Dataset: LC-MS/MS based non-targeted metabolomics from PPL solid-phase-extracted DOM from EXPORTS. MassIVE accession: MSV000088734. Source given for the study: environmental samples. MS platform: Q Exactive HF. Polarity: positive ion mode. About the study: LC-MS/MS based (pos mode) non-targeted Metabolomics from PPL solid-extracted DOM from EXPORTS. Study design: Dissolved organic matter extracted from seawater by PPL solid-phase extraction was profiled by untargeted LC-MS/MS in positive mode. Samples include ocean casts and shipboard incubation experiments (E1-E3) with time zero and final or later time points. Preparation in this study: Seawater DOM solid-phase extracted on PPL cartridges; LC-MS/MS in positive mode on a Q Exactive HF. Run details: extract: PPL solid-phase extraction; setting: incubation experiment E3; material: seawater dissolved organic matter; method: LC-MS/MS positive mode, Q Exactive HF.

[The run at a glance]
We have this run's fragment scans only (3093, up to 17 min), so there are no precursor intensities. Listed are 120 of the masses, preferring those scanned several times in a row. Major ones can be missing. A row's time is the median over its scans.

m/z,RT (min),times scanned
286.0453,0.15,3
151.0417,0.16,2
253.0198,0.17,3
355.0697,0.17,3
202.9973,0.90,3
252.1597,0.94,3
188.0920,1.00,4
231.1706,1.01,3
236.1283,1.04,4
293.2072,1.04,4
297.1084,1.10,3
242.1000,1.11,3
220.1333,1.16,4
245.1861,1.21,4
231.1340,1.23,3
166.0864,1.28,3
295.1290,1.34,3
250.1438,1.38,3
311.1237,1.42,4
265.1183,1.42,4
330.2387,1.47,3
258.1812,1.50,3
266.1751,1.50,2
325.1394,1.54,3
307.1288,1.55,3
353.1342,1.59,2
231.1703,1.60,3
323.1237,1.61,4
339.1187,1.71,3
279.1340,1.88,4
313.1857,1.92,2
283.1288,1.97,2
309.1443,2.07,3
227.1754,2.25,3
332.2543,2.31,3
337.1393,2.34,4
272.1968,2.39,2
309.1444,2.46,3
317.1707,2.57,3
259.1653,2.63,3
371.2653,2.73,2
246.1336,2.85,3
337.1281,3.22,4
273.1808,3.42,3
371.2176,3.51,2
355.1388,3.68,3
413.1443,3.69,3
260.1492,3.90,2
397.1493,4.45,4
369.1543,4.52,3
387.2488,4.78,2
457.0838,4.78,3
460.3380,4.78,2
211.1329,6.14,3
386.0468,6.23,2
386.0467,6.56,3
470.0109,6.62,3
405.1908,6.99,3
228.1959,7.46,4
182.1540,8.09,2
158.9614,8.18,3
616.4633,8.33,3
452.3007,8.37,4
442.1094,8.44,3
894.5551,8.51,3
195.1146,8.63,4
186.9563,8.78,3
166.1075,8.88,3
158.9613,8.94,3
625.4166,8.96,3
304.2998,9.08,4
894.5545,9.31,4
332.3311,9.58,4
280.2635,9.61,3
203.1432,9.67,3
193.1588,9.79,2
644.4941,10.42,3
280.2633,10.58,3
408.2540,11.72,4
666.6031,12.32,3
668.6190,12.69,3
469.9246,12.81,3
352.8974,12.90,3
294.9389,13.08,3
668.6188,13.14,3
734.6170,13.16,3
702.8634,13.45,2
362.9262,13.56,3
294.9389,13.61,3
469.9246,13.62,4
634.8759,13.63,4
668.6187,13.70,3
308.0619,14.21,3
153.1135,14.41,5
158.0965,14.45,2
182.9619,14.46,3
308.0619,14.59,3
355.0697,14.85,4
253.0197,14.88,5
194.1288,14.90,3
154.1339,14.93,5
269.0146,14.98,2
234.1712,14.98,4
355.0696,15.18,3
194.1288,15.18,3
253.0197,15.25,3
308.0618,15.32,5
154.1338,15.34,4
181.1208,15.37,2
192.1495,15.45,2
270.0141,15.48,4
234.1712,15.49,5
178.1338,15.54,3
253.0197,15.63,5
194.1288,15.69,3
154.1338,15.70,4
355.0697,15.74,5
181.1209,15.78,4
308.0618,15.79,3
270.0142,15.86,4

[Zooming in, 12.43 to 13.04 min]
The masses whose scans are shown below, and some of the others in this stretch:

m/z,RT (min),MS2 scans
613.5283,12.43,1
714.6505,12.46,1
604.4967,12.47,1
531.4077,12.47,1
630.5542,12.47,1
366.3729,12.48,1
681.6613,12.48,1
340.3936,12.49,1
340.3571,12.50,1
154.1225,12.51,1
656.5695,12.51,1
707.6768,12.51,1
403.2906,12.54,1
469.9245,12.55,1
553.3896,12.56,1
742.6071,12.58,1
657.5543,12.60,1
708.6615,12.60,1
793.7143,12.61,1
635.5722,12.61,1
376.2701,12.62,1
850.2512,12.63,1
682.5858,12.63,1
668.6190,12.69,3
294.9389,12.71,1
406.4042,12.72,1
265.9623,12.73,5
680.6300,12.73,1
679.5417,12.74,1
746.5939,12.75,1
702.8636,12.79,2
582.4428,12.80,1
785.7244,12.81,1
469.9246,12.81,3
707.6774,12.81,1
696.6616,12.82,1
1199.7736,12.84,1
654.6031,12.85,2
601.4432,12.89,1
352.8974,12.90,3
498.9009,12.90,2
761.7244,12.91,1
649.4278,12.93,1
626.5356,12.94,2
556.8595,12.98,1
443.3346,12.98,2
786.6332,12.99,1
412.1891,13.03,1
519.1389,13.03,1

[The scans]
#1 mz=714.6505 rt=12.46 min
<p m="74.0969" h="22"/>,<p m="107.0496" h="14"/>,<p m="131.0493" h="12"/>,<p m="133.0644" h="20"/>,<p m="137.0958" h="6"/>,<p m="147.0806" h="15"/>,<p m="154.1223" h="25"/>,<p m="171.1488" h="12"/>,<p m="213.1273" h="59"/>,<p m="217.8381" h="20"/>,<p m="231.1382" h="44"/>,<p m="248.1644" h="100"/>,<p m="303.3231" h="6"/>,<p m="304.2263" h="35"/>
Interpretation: By mass alone: 147.0806 C10H11O+, 107.0496 C7H7O+, 74.0969 C4H12N+. No formula scored well. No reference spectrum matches.

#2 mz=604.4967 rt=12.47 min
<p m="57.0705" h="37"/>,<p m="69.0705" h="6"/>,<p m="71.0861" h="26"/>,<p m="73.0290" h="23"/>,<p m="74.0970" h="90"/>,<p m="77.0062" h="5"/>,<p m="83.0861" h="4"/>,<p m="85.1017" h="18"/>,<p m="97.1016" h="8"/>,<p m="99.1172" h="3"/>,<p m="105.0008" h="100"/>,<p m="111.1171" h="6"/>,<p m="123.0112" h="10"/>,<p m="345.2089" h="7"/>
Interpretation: Best ion formula, uncertain: C34H70NO5S+. Estimated probability 0.64.
Peaks: 57.0705 = C4H9+; 69.0705 = C5H9+; 71.0861 = C5H11+; 73.0290 = C3H5O2+; 77.0062 = C2H5OS+; 83.0861 = C6H11+; 85.1017 = C6H13+; 97.1016 = C7H13+; 105.0008 = C3H5O2S+; 111.1171 = C8H15+; 123.0112 = C3H7O3S+

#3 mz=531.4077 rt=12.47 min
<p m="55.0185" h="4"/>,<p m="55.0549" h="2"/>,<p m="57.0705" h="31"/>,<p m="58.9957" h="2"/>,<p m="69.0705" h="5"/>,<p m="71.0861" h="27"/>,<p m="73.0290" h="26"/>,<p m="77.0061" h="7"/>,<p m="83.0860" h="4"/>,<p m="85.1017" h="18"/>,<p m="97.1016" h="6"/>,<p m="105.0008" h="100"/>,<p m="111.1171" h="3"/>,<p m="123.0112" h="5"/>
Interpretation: Likely CCCCCCCCCCCCOC(=O)CCSCCC(=O)OCCCCCCC(O)CCCCC or a close isomer (C30H58O5S, [M+H]+). Estimated probability 0.87.
Peaks: 55.0185 = C3H3O+; 57.0705 = C4H9+; 69.0705 = C5H9+; 71.0861 = C5H11+; 73.0290 = C3H5O2+; 77.0061 = C2H5OS+; 85.1017 = C6H13+; 97.1016 = C7H13+; 105.0008 = C3H5O2S+; 123.0112 = C3H7O3S+

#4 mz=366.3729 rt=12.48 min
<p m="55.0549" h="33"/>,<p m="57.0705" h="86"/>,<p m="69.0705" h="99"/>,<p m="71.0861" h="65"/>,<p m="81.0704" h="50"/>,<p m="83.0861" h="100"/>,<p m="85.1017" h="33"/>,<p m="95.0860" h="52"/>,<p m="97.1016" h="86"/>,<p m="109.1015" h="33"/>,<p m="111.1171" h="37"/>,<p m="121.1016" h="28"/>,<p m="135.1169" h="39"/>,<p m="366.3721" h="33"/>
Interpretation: Ion C24H48NO+, likely [M+H]+ of C24H47NO; structure open. Estimated probability 0.95. Likely class: Fatty Acyls.
Peaks: 55.0549 = C4H7+; 57.0705 = C4H9+; 69.0705 = C5H9+; 71.0861 = C5H11+; 81.0704 = C6H9+; 83.0861 = C6H11+; 85.1017 = C6H13+; 95.0860 = C7H11+; 97.1016 = C7H13+; 109.1015 = C8H13+; 111.1171 = C8H15+; 121.1016 = C9H13+; 135.1169 = C10H15+; 366.3721 = C24H48NO+ precursor

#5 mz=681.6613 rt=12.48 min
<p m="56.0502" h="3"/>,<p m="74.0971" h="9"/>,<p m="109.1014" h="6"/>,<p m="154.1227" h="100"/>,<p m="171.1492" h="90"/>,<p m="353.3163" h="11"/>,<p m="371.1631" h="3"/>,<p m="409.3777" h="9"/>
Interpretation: By mass alone: 171.1492 C9H19N2O+, 154.1227 C9H16NO+, 109.1014 C8H13+, 74.0971 C4H12N+. Formula candidates: C41H85N4O3+, score 0.24. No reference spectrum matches.

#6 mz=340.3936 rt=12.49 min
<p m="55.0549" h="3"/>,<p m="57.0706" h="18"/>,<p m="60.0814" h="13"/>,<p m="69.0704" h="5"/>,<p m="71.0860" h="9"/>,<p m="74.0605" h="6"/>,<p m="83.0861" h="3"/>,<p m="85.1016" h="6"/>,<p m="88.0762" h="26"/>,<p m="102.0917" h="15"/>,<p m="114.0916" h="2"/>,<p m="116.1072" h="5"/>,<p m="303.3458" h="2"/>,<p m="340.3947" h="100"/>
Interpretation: By mass alone: 116.1072 C6H14NO+, 114.0916 C6H12NO+, 102.0917 C5H12NO+, 88.0762 C4H10NO+, 85.1016 C6H13+, 83.0861 C6H11+, 74.0605 C3H8NO+, 71.0860 C5H11+, 69.0704 C5H9+, 60.0814 C3H10N+. No formula scored well. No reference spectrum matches.

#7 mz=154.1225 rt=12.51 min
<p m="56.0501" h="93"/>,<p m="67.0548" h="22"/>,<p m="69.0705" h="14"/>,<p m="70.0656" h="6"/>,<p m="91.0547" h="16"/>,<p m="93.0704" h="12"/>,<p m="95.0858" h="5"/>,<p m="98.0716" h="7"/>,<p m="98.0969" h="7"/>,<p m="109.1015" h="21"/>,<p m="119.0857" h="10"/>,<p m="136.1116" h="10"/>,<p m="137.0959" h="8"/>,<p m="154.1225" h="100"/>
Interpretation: Composition C9H16NO+; not identified further. Estimated probability 1.00.
Peaks: 56.0501 = C3H6N+; 67.0548 = C5H7+; 69.0705 = C5H9+; 70.0656 = C4H8N+; 91.0547 = C7H7+; 93.0704 = C7H9+; 95.0858 = C7H11+; 98.0969 = C6H12N+; 109.1015 = C8H13+; 119.0857 = C9H11+; 136.1116 = C9H14N+; 137.0959 = C9H13O+; 154.1225 = C9H16NO+ precursor
Candidates for C9H17NO2 [M+H-H2O]+, with the chance of each: gabapentin, NCC1(CC(=O)O)CCCCC1 0.11; 9-iminononanoic acid, N=CCCCCCCCC(=O)O 0.04; none of these 0.85

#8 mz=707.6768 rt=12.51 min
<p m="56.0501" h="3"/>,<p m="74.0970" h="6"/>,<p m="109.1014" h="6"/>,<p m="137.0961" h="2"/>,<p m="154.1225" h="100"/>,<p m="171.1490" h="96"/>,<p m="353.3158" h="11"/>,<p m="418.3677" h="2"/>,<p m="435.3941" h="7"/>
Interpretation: By mass alone: 109.1014 C8H13+, 74.0970 C4H12N+. No formula scored well. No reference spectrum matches.

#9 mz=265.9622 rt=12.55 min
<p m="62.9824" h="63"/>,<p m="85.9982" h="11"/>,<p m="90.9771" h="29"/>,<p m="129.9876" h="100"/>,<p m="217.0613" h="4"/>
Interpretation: Reads as inorganic or metal-containing ion. Estimated probability 0.80.

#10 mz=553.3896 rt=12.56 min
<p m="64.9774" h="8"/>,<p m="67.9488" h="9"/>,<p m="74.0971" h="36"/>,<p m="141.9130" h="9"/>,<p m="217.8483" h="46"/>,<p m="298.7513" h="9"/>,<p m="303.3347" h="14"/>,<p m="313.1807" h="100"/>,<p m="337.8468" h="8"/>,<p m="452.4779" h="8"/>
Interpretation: Composition C30H58NaO5S+; not identified further. This ion alone may not settle the call.

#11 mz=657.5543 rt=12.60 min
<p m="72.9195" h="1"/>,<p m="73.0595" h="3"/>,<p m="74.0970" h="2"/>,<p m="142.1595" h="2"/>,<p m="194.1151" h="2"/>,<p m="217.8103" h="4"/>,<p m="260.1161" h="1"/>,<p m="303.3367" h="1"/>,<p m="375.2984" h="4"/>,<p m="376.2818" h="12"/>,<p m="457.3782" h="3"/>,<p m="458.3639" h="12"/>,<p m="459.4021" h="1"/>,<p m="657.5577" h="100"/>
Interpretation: By mass alone: 142.1595 C9H20N+, 74.0970 C4H12N+. No formula scored well. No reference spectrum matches.

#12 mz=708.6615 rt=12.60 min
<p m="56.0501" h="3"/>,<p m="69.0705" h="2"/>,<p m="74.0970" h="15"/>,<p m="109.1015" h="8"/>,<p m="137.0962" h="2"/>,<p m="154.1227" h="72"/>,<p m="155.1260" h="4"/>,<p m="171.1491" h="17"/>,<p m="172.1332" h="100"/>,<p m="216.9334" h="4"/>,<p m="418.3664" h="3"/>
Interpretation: Formula candidates: C43H86N3O4+, score 0.53. Under C43H86N3O4+: peaks explained: 172.1332 C9H18NO2+, 171.1491 C9H19N2O+, 154.1227 C9H16NO+, 109.1015 C8H13+, 74.0970 C4H12N+. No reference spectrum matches.

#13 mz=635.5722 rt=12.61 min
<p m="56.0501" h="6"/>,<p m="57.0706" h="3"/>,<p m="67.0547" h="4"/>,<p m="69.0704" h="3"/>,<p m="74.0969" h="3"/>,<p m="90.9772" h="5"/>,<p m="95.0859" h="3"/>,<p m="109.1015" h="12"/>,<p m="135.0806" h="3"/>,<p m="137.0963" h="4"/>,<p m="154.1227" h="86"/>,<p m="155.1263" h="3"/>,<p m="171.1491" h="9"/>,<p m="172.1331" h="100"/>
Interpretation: By mass alone: 154.1227 C9H16NO+, 109.1015 C8H13+. No formula scored well. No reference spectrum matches.

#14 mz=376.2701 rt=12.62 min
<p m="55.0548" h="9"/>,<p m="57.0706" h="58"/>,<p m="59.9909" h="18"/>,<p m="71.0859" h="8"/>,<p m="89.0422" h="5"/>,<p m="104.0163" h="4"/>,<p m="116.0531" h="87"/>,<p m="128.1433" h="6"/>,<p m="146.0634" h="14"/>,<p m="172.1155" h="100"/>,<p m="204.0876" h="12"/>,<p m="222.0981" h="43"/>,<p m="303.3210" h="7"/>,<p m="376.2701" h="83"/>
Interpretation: By mass alone: 128.1433 C8H18N+, 71.0859 C5H11+, 55.0548 C4H7+. No formula scored well. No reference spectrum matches.

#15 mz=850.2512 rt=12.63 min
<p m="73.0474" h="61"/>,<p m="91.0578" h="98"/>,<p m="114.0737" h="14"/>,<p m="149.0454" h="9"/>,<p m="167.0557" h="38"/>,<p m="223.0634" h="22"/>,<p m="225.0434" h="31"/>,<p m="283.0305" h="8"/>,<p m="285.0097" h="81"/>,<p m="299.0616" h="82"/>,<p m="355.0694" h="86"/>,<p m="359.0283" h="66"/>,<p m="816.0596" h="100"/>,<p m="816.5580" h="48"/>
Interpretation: Reads as siloxane background ion. Estimated probability 0.95.

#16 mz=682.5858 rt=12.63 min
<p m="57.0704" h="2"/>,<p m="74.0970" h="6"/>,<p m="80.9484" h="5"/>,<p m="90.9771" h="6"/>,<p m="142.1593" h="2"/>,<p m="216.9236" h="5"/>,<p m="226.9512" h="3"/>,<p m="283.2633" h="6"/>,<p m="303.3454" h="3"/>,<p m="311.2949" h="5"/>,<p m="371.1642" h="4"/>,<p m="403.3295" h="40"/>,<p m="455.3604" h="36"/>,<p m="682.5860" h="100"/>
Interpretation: By mass alone: 74.0970 C4H12N+, 57.0704 C4H9+. No formula scored well. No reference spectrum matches.

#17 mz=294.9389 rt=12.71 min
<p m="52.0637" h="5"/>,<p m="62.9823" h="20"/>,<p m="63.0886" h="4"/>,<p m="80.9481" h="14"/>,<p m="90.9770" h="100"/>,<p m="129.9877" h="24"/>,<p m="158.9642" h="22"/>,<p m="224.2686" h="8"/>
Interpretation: Reads as salt cluster ion. Estimated probability 0.80.

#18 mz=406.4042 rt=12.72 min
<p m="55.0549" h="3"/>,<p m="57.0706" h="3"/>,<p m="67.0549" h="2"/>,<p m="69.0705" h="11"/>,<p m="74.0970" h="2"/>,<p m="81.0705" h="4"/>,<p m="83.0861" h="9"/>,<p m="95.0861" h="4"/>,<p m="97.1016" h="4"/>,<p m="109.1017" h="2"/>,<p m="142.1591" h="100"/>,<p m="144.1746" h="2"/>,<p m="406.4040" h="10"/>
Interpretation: Composition C27H52NO+; not identified further. Estimated probability 0.97.
Peaks: 69.0705 = C5H9+; 83.0861 = C6H11+; 142.1591 = C9H20N+; 406.4040 = C27H52NO+ precursor
Candidates for C27H51NO [M+H]+, with the chance of each: N-nonyloctadeca-9,12-dienamide, CCCCCC=CCC=CCCCCCCCC(=O)NCCCCCCCCC 0.11; none of these 0.89

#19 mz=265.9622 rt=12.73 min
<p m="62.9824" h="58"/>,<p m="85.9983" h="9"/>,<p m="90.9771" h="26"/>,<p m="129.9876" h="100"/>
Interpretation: Reads as inorganic or metal-containing ion. Estimated probability 0.80.

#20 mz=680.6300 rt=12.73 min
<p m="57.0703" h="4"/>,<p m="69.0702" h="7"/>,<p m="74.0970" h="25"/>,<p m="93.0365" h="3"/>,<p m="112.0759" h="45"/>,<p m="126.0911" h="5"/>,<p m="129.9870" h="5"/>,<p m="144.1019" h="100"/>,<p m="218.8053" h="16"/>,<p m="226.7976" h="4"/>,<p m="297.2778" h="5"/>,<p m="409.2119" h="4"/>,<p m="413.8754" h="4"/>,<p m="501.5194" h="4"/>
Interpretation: By mass alone: 144.1019 C7H14NO2+, 112.0759 C6H10NO+, 74.0970 C4H12N+, 69.0702 C5H9+. Formula candidates: C41H82N3O4+, score 0.25. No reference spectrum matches.

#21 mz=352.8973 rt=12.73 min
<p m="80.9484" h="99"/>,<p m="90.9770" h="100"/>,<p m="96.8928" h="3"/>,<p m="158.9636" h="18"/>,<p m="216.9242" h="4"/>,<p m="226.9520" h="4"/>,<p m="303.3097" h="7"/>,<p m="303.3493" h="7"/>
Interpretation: Reads as inorganic or metal-containing ion. Estimated probability 0.80.

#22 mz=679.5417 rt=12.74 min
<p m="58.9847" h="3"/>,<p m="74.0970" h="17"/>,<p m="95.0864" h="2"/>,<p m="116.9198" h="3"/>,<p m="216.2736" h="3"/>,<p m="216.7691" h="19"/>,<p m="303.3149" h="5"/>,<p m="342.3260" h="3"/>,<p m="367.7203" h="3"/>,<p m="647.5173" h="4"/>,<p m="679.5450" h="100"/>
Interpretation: Mass differences fit CH4O to 647.5173. By mass alone: 74.0970 C4H12N+. No formula scored well. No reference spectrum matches.

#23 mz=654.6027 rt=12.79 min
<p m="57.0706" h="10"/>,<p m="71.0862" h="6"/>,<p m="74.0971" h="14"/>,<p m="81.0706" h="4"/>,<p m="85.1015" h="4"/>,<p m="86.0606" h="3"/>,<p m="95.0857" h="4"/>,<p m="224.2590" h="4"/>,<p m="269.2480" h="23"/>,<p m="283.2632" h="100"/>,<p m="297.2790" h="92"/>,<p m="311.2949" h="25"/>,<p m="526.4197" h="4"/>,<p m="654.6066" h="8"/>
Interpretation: Composition C40H80NO5+; not identified further. Estimated probability 0.95. Likely class: Glycerolipids.
Peaks: 57.0706 = C4H9+; 71.0862 = C5H11+; 81.0706 = C6H9+; 85.1015 = C6H13+; 95.0857 = C7H11+; 269.2480 = C17H33O2+; 283.2632 = C18H35O2+; 297.2790 = C19H37O2+; 311.2949 = C20H39O2+; 654.6066 = C40H80NO5+ precursor

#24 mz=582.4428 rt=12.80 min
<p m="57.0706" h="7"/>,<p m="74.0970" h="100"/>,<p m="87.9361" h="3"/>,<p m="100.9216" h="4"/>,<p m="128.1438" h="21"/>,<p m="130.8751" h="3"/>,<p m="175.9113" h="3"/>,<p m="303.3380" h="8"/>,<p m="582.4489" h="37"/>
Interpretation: By mass alone: 128.1438 C8H18N+, 74.0970 C4H12N+. No formula scored well. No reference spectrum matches.

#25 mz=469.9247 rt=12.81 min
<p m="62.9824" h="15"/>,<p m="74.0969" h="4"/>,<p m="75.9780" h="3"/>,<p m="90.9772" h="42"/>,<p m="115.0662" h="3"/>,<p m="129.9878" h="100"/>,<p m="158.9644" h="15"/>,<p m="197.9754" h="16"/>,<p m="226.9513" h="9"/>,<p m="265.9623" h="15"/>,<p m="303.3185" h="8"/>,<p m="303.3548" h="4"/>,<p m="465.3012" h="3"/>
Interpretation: Reads as inorganic or metal-containing ion. Estimated probability 0.80.

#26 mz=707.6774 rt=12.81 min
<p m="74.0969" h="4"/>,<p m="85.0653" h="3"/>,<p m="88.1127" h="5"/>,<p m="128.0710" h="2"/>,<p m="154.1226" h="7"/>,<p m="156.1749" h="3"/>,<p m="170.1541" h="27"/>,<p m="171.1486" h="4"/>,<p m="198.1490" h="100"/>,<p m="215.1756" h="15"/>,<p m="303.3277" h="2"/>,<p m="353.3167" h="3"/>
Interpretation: By mass alone: 170.1541 C10H20NO+, 88.1127 C5H14N+. No formula scored well. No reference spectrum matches.

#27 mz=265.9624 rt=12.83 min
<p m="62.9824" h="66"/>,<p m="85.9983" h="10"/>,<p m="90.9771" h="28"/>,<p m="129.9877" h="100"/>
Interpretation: Reads as inorganic or metal-containing ion. Estimated probability 0.80.

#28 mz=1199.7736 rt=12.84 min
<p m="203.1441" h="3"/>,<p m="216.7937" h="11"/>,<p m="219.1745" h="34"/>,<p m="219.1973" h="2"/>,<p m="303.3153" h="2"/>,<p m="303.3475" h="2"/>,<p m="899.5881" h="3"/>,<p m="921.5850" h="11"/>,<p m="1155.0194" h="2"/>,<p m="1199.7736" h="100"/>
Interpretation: Likely Antioxidant 1010, CC(C)(C)c1cc(CCC(=O)OCC(COC(=O)CCc2cc(C(C)(C)C)c(O)c(C(C)(C)C)c2)(COC(=O)CCc2cc(C(C)(C)C)c(O)c(C(C)(C)C)c2)COC(=O)CCc2cc(C(C)(C)C)c(O)c(C(C)(C)C)c2)cc(C(C)(C)C)c1O (C73H108O12, [M+Na]+). Estimated probability 0.88.
Peaks: 203.1441 = C14H19O+; 219.1745 = C15H23O+; 921.5850 = C56H82NaO9+; 1199.7736 = C73H108NaO12+ precursor
Candidates for C73H108O12 [M+Na]+, with the chance of each: Antioxidant 1010, CC(C)(C)c1cc(CCC(=O)OCC(COC(=O)CCc2cc(C(C)(C)C)c(O)c(C(C)(C)C)c2)(COC(=O)CCc2cc(C(C)(C)C)c(O)c(C(C)(C)C)c2)COC(=O)CCc2cc(C(C)(C)C)c(O)c(C(C)(C)C)c2)cc(C(C)(C)C)c1O 0.88; none of these 0.12

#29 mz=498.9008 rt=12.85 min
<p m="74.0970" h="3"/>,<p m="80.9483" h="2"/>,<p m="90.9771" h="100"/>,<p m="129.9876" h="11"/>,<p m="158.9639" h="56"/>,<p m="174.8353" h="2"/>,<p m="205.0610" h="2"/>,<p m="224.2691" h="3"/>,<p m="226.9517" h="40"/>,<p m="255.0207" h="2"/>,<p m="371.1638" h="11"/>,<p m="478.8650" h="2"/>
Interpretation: Reads as salt cluster ion. Estimated probability 0.96.

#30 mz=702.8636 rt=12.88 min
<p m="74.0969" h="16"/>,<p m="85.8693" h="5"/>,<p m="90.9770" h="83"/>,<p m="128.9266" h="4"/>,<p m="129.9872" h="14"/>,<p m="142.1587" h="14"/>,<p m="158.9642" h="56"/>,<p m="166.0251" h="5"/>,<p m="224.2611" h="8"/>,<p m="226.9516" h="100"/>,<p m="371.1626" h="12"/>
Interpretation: By mass alone: 166.0251 C6H4N3O3+, 74.0969 C4H12N+. No formula scored well. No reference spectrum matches.

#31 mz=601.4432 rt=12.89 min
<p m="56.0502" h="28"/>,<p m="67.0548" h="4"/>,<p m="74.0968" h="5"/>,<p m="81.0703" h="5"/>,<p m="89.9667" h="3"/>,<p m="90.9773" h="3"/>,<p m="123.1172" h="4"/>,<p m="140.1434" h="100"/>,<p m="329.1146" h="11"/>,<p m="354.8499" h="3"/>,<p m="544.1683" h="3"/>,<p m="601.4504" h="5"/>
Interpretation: By mass alone: 140.1434 C9H18N+, 74.0968 C4H12N+. No formula scored well. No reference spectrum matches.

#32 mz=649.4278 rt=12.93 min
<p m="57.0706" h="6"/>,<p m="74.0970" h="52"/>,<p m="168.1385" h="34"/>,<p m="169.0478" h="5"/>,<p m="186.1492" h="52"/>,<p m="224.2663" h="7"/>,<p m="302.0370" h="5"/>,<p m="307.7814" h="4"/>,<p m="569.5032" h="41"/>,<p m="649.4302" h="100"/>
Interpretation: By mass alone: 168.1385 C10H18NO+, 74.0970 C4H12N+. No formula scored well. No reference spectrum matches.

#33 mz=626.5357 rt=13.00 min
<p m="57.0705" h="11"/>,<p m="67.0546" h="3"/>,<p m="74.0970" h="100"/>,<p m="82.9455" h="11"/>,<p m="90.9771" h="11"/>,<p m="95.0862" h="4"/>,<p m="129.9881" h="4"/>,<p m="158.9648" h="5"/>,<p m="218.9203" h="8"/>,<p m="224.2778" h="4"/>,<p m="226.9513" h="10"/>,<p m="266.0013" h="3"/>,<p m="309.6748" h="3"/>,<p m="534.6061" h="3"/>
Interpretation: Formula candidates: C37H72NO6+, score 0.70. Under C37H72NO6+: assigned ions: 95.0862 C7H11+, 57.0705 C4H9+. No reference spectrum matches.

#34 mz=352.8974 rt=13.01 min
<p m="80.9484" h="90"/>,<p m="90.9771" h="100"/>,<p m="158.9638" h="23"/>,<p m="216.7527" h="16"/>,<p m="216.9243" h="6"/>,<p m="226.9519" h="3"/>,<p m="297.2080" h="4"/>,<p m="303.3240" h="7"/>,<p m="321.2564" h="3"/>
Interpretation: Reads as inorganic or metal-containing ion. Estimated probability 0.80.

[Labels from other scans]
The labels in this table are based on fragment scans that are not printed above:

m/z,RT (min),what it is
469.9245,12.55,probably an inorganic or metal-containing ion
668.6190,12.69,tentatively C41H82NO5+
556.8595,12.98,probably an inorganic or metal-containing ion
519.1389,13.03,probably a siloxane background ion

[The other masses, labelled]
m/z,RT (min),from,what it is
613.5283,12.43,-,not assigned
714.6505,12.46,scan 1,not assigned
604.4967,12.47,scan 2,tentatively C34H70NO5S+
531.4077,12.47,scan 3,"likely CCCCCCCCCCCCOC(=O)CCSCCC(=O)OCCCCCCC(O)CCCCC or an isomer, C30H58O5S [M+H]+, usually a lab contaminant"
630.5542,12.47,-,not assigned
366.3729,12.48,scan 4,probably C24H47NO [M+H]+
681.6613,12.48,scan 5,not assigned
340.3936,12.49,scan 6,not assigned
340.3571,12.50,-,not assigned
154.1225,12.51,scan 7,C9H16NO+
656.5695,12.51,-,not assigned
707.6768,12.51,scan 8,not assigned
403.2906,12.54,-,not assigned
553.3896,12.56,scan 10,probably C30H58NaO5S+
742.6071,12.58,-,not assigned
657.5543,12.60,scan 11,not assigned
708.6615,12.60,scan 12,not assigned
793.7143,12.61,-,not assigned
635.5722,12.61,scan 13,not assigned
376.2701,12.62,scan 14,not assigned
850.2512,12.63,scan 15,probably a siloxane background ion
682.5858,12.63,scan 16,not assigned
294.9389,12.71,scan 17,probably a salt cluster ion
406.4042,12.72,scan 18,C27H52NO+
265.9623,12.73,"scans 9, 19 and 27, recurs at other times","probably an inorganic or metal-containing ion (perhaps background, or a peak's tail)"
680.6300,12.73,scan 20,not assigned
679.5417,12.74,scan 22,not assigned
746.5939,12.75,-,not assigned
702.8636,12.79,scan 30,not assigned
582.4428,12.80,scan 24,not assigned
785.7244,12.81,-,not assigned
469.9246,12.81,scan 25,probably an inorganic or metal-containing ion
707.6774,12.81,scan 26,not assigned
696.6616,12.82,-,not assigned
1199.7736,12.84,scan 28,"likely Antioxidant 1010, C73H108O12 [M+Na]+, usually a lab contaminant"
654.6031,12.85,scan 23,C40H80NO5+
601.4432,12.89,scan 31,not assigned
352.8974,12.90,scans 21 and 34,probably an inorganic or metal-containing ion
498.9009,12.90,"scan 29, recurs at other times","probably a salt cluster ion (perhaps background, or a peak's tail)"
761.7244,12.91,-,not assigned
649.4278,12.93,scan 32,not assigned
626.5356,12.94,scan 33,not assigned
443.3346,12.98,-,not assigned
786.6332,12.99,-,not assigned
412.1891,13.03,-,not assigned